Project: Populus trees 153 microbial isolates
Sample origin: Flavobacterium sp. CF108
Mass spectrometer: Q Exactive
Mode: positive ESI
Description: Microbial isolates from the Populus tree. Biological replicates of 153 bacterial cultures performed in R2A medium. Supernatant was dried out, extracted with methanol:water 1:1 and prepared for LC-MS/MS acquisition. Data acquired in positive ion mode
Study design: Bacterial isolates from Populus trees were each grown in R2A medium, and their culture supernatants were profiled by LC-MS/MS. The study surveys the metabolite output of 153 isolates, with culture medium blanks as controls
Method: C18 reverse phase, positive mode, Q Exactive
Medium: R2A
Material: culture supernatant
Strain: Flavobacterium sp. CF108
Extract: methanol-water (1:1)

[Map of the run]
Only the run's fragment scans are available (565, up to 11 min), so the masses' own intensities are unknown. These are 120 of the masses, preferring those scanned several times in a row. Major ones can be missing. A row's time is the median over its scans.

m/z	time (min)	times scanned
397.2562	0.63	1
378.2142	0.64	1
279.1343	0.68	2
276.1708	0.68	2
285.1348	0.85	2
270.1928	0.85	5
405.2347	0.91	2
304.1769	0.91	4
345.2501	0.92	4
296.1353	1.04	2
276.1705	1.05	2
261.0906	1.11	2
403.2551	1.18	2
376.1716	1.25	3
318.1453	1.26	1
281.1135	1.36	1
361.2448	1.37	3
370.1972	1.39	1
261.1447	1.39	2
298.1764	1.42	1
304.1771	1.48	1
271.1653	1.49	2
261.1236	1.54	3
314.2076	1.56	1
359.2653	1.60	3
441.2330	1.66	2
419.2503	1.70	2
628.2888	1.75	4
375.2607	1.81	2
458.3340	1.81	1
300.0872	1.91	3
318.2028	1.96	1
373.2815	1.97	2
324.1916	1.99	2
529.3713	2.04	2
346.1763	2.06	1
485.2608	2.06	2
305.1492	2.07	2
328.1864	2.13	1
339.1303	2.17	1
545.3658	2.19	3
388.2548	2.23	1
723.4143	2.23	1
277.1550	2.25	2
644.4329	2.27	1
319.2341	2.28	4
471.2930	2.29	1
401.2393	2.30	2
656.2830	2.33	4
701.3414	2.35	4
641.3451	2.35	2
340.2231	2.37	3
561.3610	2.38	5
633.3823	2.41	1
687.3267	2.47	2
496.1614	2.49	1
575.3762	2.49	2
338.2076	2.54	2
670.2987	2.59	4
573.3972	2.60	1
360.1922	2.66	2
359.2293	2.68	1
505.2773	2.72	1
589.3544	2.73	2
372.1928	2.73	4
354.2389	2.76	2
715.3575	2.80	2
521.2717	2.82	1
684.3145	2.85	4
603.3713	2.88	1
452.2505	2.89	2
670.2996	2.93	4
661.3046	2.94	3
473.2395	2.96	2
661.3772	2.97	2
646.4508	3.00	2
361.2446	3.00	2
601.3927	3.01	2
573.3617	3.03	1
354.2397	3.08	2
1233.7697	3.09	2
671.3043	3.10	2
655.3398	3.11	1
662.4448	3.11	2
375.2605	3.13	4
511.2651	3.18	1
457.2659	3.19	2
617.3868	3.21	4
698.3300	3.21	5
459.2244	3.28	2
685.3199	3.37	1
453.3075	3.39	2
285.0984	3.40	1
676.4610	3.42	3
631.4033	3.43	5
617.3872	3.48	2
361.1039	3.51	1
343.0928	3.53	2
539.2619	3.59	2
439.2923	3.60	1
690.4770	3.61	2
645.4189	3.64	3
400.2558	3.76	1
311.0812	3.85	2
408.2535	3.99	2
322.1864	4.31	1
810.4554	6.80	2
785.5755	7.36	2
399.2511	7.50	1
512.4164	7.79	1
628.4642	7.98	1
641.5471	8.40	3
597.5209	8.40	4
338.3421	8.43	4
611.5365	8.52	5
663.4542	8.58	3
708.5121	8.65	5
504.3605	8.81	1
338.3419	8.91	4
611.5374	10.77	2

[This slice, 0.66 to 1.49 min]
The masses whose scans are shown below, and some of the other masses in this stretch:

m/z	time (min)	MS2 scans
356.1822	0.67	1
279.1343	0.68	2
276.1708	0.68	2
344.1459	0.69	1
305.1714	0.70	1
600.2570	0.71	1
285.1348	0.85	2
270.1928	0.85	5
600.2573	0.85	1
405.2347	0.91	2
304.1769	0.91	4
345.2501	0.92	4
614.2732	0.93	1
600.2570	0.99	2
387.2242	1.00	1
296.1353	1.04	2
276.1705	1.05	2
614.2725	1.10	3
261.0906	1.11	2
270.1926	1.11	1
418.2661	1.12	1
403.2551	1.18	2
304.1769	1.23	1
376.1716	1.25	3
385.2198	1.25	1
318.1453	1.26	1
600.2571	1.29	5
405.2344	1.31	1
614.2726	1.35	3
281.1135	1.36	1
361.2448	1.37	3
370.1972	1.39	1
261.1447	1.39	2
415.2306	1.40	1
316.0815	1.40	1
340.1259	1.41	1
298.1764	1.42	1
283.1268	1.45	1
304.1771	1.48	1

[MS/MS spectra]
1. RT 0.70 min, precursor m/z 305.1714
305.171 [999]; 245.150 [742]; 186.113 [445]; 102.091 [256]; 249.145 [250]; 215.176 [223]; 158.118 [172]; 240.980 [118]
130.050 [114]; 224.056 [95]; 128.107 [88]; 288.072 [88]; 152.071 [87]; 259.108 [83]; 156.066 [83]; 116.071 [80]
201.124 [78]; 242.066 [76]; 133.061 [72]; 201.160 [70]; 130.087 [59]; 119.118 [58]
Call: C13H25N2O6+; most likely C13H24N2O6 as [M+H]+. No structure assigned.
Peak formulas, by exact mass:
- 305.171: C13H25N2O6+ precursor
- 249.145: C10H21N2O5+ (loss of C3H4O)
- 245.150: C11H21N2O4+ (loss of C2H4O2)
- 215.176: C11H23N2O2+ (loss of C2H2O4)
- 201.160: C10H21N2O2+
- 201.124: C9H17N2O3+
- 186.113: C9H16NO3+
- 158.118: C8H16NO2+
- 156.066: C7H10NO3+
- 152.071: C8H10NO2+
- 133.061: C4H9N2O3+
- 130.087: C6H12NO2+
- 130.050: C5H8NO3+
- 128.107: C7H14NO+
- 119.118: C5H15N2O+
- 116.071: C5H10NO2+
- 102.091: C5H12NO+

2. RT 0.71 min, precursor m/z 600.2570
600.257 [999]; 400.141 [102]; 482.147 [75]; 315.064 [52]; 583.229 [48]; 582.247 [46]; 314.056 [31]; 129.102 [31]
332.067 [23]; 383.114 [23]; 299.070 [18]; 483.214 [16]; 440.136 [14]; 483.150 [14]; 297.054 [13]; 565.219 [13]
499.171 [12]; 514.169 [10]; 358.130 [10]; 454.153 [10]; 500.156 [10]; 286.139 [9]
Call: Losses from the precursor: NH3 to 583.229, H2O to 582.247, H2O + NH3 to 565.219. Low-mass fragments fit 129.102 C6H13N2O+. Formula candidates: C31H34N7O6+, score 0.16; C30H38N3O10+, score 0.15.

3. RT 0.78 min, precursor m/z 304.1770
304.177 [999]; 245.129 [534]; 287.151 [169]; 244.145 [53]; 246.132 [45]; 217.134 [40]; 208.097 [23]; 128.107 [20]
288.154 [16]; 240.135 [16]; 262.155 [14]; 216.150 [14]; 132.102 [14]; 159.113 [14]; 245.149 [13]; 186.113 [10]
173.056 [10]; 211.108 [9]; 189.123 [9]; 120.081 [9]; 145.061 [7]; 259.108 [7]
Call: Tentatively N=C(N)NCCCC1NC(=O)C(Cc2ccccc2)NC1=O or a related isomer (C15H21N5O2, [M+H]+). Likely class: Carboxylic acids and derivatives.
Peak formulas, by exact mass:
- 304.177: C15H22N5O2+ precursor
- 287.151: C15H19N4O2+ (loss of NH3)
- 245.129: C14H17N2O2+ (loss of CH5N3)
- 244.145: C14H18N3O+ (loss of CH4N2O)
- 217.134: C13H17N2O+ (loss of C2H5N3O)

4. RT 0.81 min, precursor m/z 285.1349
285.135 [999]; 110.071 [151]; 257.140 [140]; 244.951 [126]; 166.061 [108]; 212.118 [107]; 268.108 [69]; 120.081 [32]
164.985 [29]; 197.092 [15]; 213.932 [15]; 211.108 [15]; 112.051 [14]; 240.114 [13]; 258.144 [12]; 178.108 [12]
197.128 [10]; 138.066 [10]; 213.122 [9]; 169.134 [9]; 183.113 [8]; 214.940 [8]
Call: Tentatively CYCLO(-HIS-PHE), O=C1NC(Cc2cnc[nH]2)C(=O)NC1Cc1ccccc1 or a related isomer (C15H16N4O2, [M+H]+). Likely class: Carboxylic acids and derivatives.
Peak formulas, by exact mass:
- 285.135: C15H17N4O2+ precursor
- 268.108: C15H14N3O2+ (loss of NH3)
- 257.140: C14H17N4O+ (loss of CO)
- 240.114: C14H14N3O+ (loss of CH3NO)
- 212.118: C13H14N3+ (loss of C2H3NO2)
- 166.061: C7H8N3O2+
- 138.066: C6H8N3O+
- 120.081: C8H10N+
- 112.051: C4H6N3O+
- 110.071: C5H8N3+

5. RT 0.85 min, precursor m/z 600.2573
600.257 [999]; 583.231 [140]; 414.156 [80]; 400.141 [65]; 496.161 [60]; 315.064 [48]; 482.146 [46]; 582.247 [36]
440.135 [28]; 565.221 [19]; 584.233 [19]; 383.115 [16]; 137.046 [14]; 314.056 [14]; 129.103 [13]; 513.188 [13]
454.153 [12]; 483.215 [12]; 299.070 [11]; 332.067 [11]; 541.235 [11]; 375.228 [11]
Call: Losses from the precursor: NH3 to 583.231, H2O to 582.247, H2O + NH3 to 565.221. Low-mass fragments fit 137.046 C5H5N4O+, 129.103 C6H13N2O+. Formula candidates: C31H34N7O6+, score 0.41.

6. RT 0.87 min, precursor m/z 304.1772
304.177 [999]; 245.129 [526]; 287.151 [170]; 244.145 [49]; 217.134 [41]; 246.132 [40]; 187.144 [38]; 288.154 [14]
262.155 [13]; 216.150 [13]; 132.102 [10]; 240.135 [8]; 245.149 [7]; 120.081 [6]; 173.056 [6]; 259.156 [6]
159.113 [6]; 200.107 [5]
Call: Likely N=C(N)NCCCC1NC(=O)C(Cc2ccccc2)NC1=O or a close isomer (C15H21N5O2, [M+H]+). Likely class: Carboxylic acids and derivatives.
Peak formulas, by exact mass:
- 304.177: C15H22N5O2+ precursor
- 287.151: C15H19N4O2+ (loss of NH3)
- 245.129: C14H17N2O2+ (loss of CH5N3)
- 244.145: C14H18N3O+ (loss of CH4N2O)
- 217.134: C13H17N2O+ (loss of C2H5N3O)
- 187.144: C9H19N2O2+

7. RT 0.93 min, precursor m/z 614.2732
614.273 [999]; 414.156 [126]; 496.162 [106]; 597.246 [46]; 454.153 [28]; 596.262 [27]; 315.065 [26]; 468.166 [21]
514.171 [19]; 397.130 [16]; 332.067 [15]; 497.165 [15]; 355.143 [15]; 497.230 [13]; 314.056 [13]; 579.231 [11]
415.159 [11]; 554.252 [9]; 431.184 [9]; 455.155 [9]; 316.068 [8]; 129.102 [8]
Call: Losses from the precursor: NH3 to 597.246, H2O to 596.262. Low-mass fragments fit 129.102 C6H13N2O+.

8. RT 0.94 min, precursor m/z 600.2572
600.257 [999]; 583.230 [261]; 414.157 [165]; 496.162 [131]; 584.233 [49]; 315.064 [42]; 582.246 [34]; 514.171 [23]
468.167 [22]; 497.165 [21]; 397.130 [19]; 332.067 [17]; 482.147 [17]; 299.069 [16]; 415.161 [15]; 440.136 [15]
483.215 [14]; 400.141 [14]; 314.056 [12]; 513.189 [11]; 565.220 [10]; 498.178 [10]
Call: Losses from the precursor: NH3 to 583.230, H2O to 582.246.

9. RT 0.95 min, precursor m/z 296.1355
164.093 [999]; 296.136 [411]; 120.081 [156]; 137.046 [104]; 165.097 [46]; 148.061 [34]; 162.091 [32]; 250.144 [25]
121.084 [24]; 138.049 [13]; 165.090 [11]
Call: C12H18N5O4+; most likely C12H17N5O4 as [M+H]+. No structure assigned. Likely class: Purine nucleosides.
Candidates for C12H17N5O4 [M+H]+, with the chance of each:
- N6,N6-Dimethyladenosine, CN(C)c1ncnc2c1ncn2C1OC(CO)C(O)C1O (16%)
- n6-ethyladenosine, CCNc1ncnc2c1ncn2C1OC(CO)C(O)C1O (3%)
- something else (81%)
Peak formulas, by exact mass:
- 296.136: C12H18N5O4+ precursor
- 164.093: C7H10N5+
- 137.046: C5H5N4O+
- 120.081: C8H10N+

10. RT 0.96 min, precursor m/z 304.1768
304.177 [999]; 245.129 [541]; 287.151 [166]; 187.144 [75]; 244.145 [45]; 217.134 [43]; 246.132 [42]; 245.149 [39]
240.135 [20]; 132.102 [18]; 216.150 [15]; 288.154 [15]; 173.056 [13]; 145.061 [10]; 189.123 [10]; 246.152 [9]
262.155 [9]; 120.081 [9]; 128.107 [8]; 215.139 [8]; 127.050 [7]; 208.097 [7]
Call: Tentatively N=C(N)NCCCC1NC(=O)C(Cc2ccccc2)NC1=O or a related isomer (C15H21N5O2, [M+H]+). Likely class: Carboxylic acids and derivatives.
Peak formulas, by exact mass:
- 304.177: C15H22N5O2+ precursor
- 287.151: C15H19N4O2+ (loss of NH3)
- 245.129: C14H17N2O2+ (loss of CH5N3)
- 244.145: C14H18N3O+ (loss of CH4N2O)
- 217.134: C13H17N2O+ (loss of C2H5N3O)
- 187.144: C9H19N2O2+

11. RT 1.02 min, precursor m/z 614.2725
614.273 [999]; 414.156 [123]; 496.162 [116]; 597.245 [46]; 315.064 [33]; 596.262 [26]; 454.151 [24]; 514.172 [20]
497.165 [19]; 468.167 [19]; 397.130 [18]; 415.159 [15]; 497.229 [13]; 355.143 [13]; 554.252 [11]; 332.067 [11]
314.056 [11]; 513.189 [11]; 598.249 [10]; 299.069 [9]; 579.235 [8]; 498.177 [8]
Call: Losses from the precursor: NH3 to 597.245, H2O to 596.262. Formula candidates: C31H40N3O10+, score 0.13.

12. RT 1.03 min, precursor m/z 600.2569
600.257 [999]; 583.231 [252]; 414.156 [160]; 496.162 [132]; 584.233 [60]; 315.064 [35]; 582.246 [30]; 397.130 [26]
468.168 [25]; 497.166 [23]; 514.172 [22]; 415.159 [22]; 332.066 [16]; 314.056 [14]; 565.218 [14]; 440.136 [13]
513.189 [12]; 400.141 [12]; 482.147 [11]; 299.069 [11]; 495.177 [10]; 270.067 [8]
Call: Losses from the precursor: NH3 to 583.231, H2O to 582.246.

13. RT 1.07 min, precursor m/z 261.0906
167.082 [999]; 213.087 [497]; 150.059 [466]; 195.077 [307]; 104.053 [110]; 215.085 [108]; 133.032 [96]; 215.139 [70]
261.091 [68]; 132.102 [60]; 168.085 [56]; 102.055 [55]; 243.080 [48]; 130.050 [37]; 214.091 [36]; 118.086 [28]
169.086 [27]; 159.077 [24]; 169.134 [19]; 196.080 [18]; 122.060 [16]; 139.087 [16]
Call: Level 3: C10H16N2O4S | [M+H]+ | PyroGlu-Met or isomer | C1(=O)CCC(C(=O)NC(CCSC)C(=O)O)N1. Class: Carboxylic acids and derivatives.
Peak formulas, by exact mass:
- 261.091: C10H17N2O4S+ precursor
- 243.080: C10H15N2O3S+ (loss of H2O)
- 215.085: C9H15N2O2S+ (loss of CH2O2)
- 213.087: C9H13N2O4+ (loss of CH4S)
- 195.077: C9H11N2O3+
- 169.134: C9H17N2O+ (loss of CO3S)
- 167.082: C8H11N2O2+ (loss of C2H6O2S)
- 150.059: C5H12NO2S+
- 139.087: C7H11N2O+
- 133.032: C5H9O2S+
- 132.102: C6H14NO2+
- 130.050: C5H8NO3+
- 122.060: C7H8NO+
- 118.086: C5H12NO2+
- 104.053: C4H10NS+
- 102.055: C4H8NO2+

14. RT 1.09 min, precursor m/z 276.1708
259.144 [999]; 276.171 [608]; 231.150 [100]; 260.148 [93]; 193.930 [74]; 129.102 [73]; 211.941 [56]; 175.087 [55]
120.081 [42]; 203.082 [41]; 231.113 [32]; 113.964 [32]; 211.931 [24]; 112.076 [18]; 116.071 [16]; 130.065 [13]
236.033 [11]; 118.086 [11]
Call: C15H22N3O2+; most likely C15H21N3O2 as [M+H]+. No structure assigned. Likely class: Carboxylic acids and derivatives.
Candidates for C15H21N3O2 [M+H]+, with the chance of each:
- 3-(4-aminobutyl)-6-benzylpiperazine-2,5-dione, NCCCCC1NC(=O)C(Cc2ccccc2)NC1=O (39%)
- something else (61%)
Peak formulas, by exact mass:
- 276.171: C15H22N3O2+ precursor
- 259.144: C15H19N2O2+ (loss of NH3)
- 231.150: C14H19N2O+ (loss of CH3NO)
- 203.082: C11H11N2O2+ (loss of C4H11N)
- 175.087: C10H11N2O+
- 129.102: C6H13N2O+
- 120.081: C8H10N+

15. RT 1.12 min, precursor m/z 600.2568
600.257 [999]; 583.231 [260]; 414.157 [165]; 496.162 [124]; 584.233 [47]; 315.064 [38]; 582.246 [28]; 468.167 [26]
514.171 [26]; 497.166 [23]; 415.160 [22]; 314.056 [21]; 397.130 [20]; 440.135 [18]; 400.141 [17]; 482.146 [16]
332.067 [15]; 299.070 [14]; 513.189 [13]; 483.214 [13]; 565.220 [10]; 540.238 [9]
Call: Losses from the precursor: NH3 to 583.231, H2O to 582.246. Formula candidates: C30H38N3O10+, score 0.55. The first would be C30H37N3O10 as [M+H]+. Assuming C30H38N3O10+: fragment formulas: 583.231 C30H35N2O10+, 582.246 C30H36N3O9+, 514.171 C26H28NO10+, 513.189 C26H29N2O9+, 496.162 C26H26NO9+, 483.214 C26H31N2O7+, 482.146 C25H24NO9+, 468.167 C25H26NO8+, 440.135 C23H22NO8+, 414.157 C22H24NO7+, 400.141 C21H22NO7+, 299.070 C20H11O3+.

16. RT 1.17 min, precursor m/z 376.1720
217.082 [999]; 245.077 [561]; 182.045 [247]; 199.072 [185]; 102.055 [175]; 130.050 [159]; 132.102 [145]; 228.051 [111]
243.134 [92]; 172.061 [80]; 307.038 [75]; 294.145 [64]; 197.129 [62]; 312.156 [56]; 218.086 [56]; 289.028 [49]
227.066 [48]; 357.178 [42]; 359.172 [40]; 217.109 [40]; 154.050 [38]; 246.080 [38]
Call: C15H26N3O8+; most likely C15H25N3O8 as [M+H]+. No structure assigned.
Peak formulas, by exact mass:
- 312.156: C14H22N3O5+ (loss of CH2O2 + H2O)
- 294.145: C14H20N3O4+
- 245.077: C9H13N2O6+
- 243.134: C11H19N2O4+
- 228.051: C9H10NO6+
- 227.066: C9H11N2O5+
- 217.082: C8H13N2O5+
- 199.072: C8H11N2O4+
- 197.129: C10H17N2O2+
- 182.045: C8H8NO4+
- 172.061: C7H10NO4+
- 132.102: C6H14NO2+
- 130.050: C5H8NO3+
- 102.055: C4H8NO2+

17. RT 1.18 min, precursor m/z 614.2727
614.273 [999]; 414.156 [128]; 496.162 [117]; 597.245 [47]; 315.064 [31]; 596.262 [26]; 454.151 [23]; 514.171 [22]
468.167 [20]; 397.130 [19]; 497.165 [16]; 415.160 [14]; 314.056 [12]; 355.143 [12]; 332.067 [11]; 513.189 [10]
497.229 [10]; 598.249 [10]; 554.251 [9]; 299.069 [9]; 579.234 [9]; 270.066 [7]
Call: Losses from the precursor: NH3 to 597.245, H2O to 596.262. Formula candidates: C31H40N3O10+, score 0.14.

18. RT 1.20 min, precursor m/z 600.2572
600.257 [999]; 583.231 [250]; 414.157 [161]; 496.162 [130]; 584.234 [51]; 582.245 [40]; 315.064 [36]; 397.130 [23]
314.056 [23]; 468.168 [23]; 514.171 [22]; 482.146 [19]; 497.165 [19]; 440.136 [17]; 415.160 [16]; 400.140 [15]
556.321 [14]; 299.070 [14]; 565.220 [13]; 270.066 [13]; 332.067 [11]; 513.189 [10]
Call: Losses from the precursor: NH3 to 583.231.

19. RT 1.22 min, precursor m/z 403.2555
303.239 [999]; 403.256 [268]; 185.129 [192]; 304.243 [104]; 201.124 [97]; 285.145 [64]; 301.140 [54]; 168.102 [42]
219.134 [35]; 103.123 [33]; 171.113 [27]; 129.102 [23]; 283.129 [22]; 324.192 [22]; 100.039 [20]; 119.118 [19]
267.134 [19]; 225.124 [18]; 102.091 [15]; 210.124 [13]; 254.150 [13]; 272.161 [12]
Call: C18H35N4O6+; most likely C18H34N4O6 as [M+H]+. No structure assigned. Likely class: Fatty Acyls.
Candidates for C18H34N4O6 [M+H]+, with the chance of each:
- NCCCCCNC(=O)CCC(=O)NCCCCCN(O)C(=O)CCC(=O)O (in silico) (5%)
- NCCCCCN(O)C(=O)CCC(=O)NCCCCCN(O)C(=O)CCC=O (4%)
- NCCCCCNC(=O)CCC(=O)N(O)CCCCCNC(=O)CCC(=O)O (in silico) (4%)
- something else (87%)
Peak formulas, by exact mass:
- 403.256: C18H35N4O6+ precursor
- 303.239: C14H31N4O3+
- 301.140: C13H21N2O6+
- 285.145: C13H21N2O5+
- 201.124: C9H17N2O3+
- 185.129: C9H17N2O2+
- 168.102: C9H14NO2+

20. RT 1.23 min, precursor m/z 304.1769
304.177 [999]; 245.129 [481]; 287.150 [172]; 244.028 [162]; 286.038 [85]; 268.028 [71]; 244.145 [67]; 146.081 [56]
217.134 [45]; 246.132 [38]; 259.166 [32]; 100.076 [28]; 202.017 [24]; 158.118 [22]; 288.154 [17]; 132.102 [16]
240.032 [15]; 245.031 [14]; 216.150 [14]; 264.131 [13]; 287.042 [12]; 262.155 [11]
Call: Likely N=C(N)NCCCC1NC(=O)C(Cc2ccccc2)NC1=O or a close isomer (C15H21N5O2, [M+H]+). Likely class: Carboxylic acids and derivatives. A better scan would help confirm this.
Peak formulas, by exact mass:
- 304.177: C15H22N5O2+ precursor
- 287.150: C15H19N4O2+ (loss of NH3)
- 245.129: C14H17N2O2+ (loss of CH5N3)
- 244.145: C14H18N3O+ (loss of CH4N2O)
- 217.134: C13H17N2O+ (loss of C2H5N3O)
- 158.118: C8H16NO2+
- 100.076: C5H10NO+

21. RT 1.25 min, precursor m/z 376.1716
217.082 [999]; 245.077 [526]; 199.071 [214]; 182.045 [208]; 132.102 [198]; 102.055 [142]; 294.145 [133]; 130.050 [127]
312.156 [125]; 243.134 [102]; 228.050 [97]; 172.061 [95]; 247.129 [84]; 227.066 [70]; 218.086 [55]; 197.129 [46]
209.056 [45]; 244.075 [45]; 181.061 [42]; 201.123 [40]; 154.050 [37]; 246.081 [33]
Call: C15H26N3O8+; most likely C15H25N3O8 as [M+H]+. No structure assigned.
Peak formulas, by exact mass:
- 312.156: C14H22N3O5+ (loss of CH2O2 + H2O)
- 294.145: C14H20N3O4+
- 247.129: C10H19N2O5+
- 245.077: C9H13N2O6+
- 243.134: C11H19N2O4+
- 228.050: C9H10NO6+
- 227.066: C9H11N2O5+
- 217.082: C8H13N2O5+
- 199.071: C8H11N2O4+
- 197.129: C10H17N2O2+
- 182.045: C8H8NO4+
- 181.061: C8H9N2O3+
- 172.061: C7H10NO4+
- 132.102: C6H14NO2+
- 130.050: C5H8NO3+
- 102.055: C4H8NO2+

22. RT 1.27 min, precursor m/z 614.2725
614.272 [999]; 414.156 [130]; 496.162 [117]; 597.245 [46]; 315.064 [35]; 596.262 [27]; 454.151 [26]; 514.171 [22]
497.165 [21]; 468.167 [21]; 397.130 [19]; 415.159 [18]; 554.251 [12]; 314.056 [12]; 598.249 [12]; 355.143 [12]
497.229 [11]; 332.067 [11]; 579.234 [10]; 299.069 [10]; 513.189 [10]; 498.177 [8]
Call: Losses from the precursor: NH3 to 597.245, H2O to 596.262. Formula candidates: C31H40N3O10+, score 0.18.

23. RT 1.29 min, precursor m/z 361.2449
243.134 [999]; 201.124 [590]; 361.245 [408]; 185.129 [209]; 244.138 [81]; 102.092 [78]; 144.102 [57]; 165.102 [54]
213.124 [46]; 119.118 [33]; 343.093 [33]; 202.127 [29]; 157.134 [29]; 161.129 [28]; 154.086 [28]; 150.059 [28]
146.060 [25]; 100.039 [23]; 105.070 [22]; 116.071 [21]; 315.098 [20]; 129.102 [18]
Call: [M+H]+ of C16H32N4O5; best candidate, uncertain: CC(=O)N(O)CCCCCNC(=O)CCC(=O)N(O)CCCCCN. Likely class: Fatty Acyls.
Candidates for C16H32N4O5 [M+H]+, with the chance of each:
- CC(=O)N(O)CCCCCNC(=O)CCC(=O)N(O)CCCCCN (63%)
- something else (37%)
Peak formulas, by exact mass:
- 361.245: C16H33N4O5+ precursor
- 243.134: C11H19N2O4+
- 213.124: C10H17N2O3+
- 201.124: C9H17N2O3+
- 185.129: C9H17N2O2+
- 165.102: C9H13N2O+
- 144.102: C7H14NO2+
- 102.092: C5H12NO+

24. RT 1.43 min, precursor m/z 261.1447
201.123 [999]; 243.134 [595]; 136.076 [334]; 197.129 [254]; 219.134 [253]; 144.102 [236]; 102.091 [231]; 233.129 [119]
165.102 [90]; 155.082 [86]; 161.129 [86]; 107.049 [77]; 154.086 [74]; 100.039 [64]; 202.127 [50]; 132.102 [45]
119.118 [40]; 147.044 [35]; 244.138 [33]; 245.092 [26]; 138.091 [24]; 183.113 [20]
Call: The ion is C11H21N2O5+. Likely class: Fatty Acyls.
Peak formulas, by exact mass:
- 243.134: C11H19N2O4+ (loss of H2O)
- 219.134: C9H19N2O4+ (loss of C2H2O)
- 201.123: C9H17N2O3+ (loss of C2H4O2)
- 197.129: C10H17N2O2+ (loss of CH2O2 + H2O)
- 165.102: C9H13N2O+
- 161.129: C7H17N2O2+
- 155.082: C7H11N2O2+
- 154.086: C8H12NO2+
- 144.102: C7H14NO2+
- 136.076: C8H10NO+
- 132.102: C6H14NO2+
- 107.049: C7H7O+
- 102.091: C5H12NO+
- 100.039: C4H6NO2+

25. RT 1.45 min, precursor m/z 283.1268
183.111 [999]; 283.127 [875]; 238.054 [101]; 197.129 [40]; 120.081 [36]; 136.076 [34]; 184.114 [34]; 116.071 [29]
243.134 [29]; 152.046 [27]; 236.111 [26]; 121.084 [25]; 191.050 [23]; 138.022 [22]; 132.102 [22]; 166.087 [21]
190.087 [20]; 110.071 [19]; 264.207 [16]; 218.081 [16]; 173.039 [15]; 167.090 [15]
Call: Tentatively gamma-Glutamylleucine, CC(C)CC(NC(=O)CCC(N)C(=O)O)C(=O)O or a related isomer (C11H20N2O5, [M+Na]+). Likely class: Carboxylic acids and derivatives. Another ion of the same compound would help confirm this.
Peak formulas, by exact mass:
- 283.127: C11H20N2NaO5+ precursor
- 183.111: C7H16N2NaO2+

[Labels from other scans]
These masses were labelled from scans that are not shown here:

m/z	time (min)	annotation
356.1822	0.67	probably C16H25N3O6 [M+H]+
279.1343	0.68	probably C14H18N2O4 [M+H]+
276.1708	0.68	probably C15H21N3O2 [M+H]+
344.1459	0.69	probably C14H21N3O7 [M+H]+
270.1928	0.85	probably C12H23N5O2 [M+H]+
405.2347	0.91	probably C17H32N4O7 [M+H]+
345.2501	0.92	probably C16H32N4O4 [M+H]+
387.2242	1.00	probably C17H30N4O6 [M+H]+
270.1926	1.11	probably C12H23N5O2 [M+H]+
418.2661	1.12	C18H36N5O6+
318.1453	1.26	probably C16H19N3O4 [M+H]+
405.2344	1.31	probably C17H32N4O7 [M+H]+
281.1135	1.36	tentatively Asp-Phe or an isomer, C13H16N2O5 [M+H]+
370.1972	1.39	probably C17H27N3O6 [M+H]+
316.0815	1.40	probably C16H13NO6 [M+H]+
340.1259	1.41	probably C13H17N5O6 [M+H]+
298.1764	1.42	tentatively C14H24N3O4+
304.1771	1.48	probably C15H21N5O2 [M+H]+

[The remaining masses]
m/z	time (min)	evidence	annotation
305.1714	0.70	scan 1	probably C13H24N2O6 [M+H]+
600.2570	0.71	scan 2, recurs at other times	no label (perhaps background, or a peak's tail)
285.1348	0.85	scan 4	tentatively CYCLO(-HIS-PHE) or an isomer, C15H16N4O2 [M+H]+
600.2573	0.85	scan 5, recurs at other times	no label (perhaps background, or a peak's tail)
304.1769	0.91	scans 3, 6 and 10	likely N=C(N)NCCCC1NC(=O)C(Cc2ccccc2)NC1=O or an isomer, C15H21N5O2 [M+H]+
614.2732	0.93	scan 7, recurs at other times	no label (perhaps background, or a peak's tail)
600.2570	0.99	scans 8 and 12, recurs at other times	no label (perhaps background, or a peak's tail)
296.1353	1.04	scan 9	probably C12H17N5O4 [M+H]+
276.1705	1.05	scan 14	probably C15H21N3O2 [M+H]+
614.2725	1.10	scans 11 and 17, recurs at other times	no label (perhaps background, or a peak's tail)
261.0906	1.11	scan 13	tentatively PyroGlu-Met or an isomer, C10H16N2O4S [M+H]+
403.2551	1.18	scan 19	probably C18H34N4O6 [M+H]+
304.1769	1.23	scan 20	likely N=C(N)NCCCC1NC(=O)C(Cc2ccccc2)NC1=O or an isomer, C15H21N5O2 [M+H]+
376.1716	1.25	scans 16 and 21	probably C15H25N3O8 [M+H]+
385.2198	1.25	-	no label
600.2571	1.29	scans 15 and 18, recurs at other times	no label (perhaps background, or a peak's tail)
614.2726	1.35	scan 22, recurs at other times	no label (perhaps background, or a peak's tail)
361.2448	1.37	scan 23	tentatively CC(=O)N(O)CCCCCNC(=O)CCC(=O)N(O)CCCCCN, C16H32N4O5 [M+H]+
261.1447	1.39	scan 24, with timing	probably [M+H]+ of the molecule that gives 283.1268 (tentatively gamma-Glutamylleucine or an isomer)
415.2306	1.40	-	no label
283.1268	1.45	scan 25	tentatively gamma-Glutamylleucine or an isomer, C11H20N2O5 [M+Na]+

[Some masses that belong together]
- At 1.45 min, 2 masses probably come from one molecule, tentatively gamma-Glutamylleucine or an isomer (C11H20N2O5): 283.1268 [M+Na]+ and 261.1447 [M+H]+.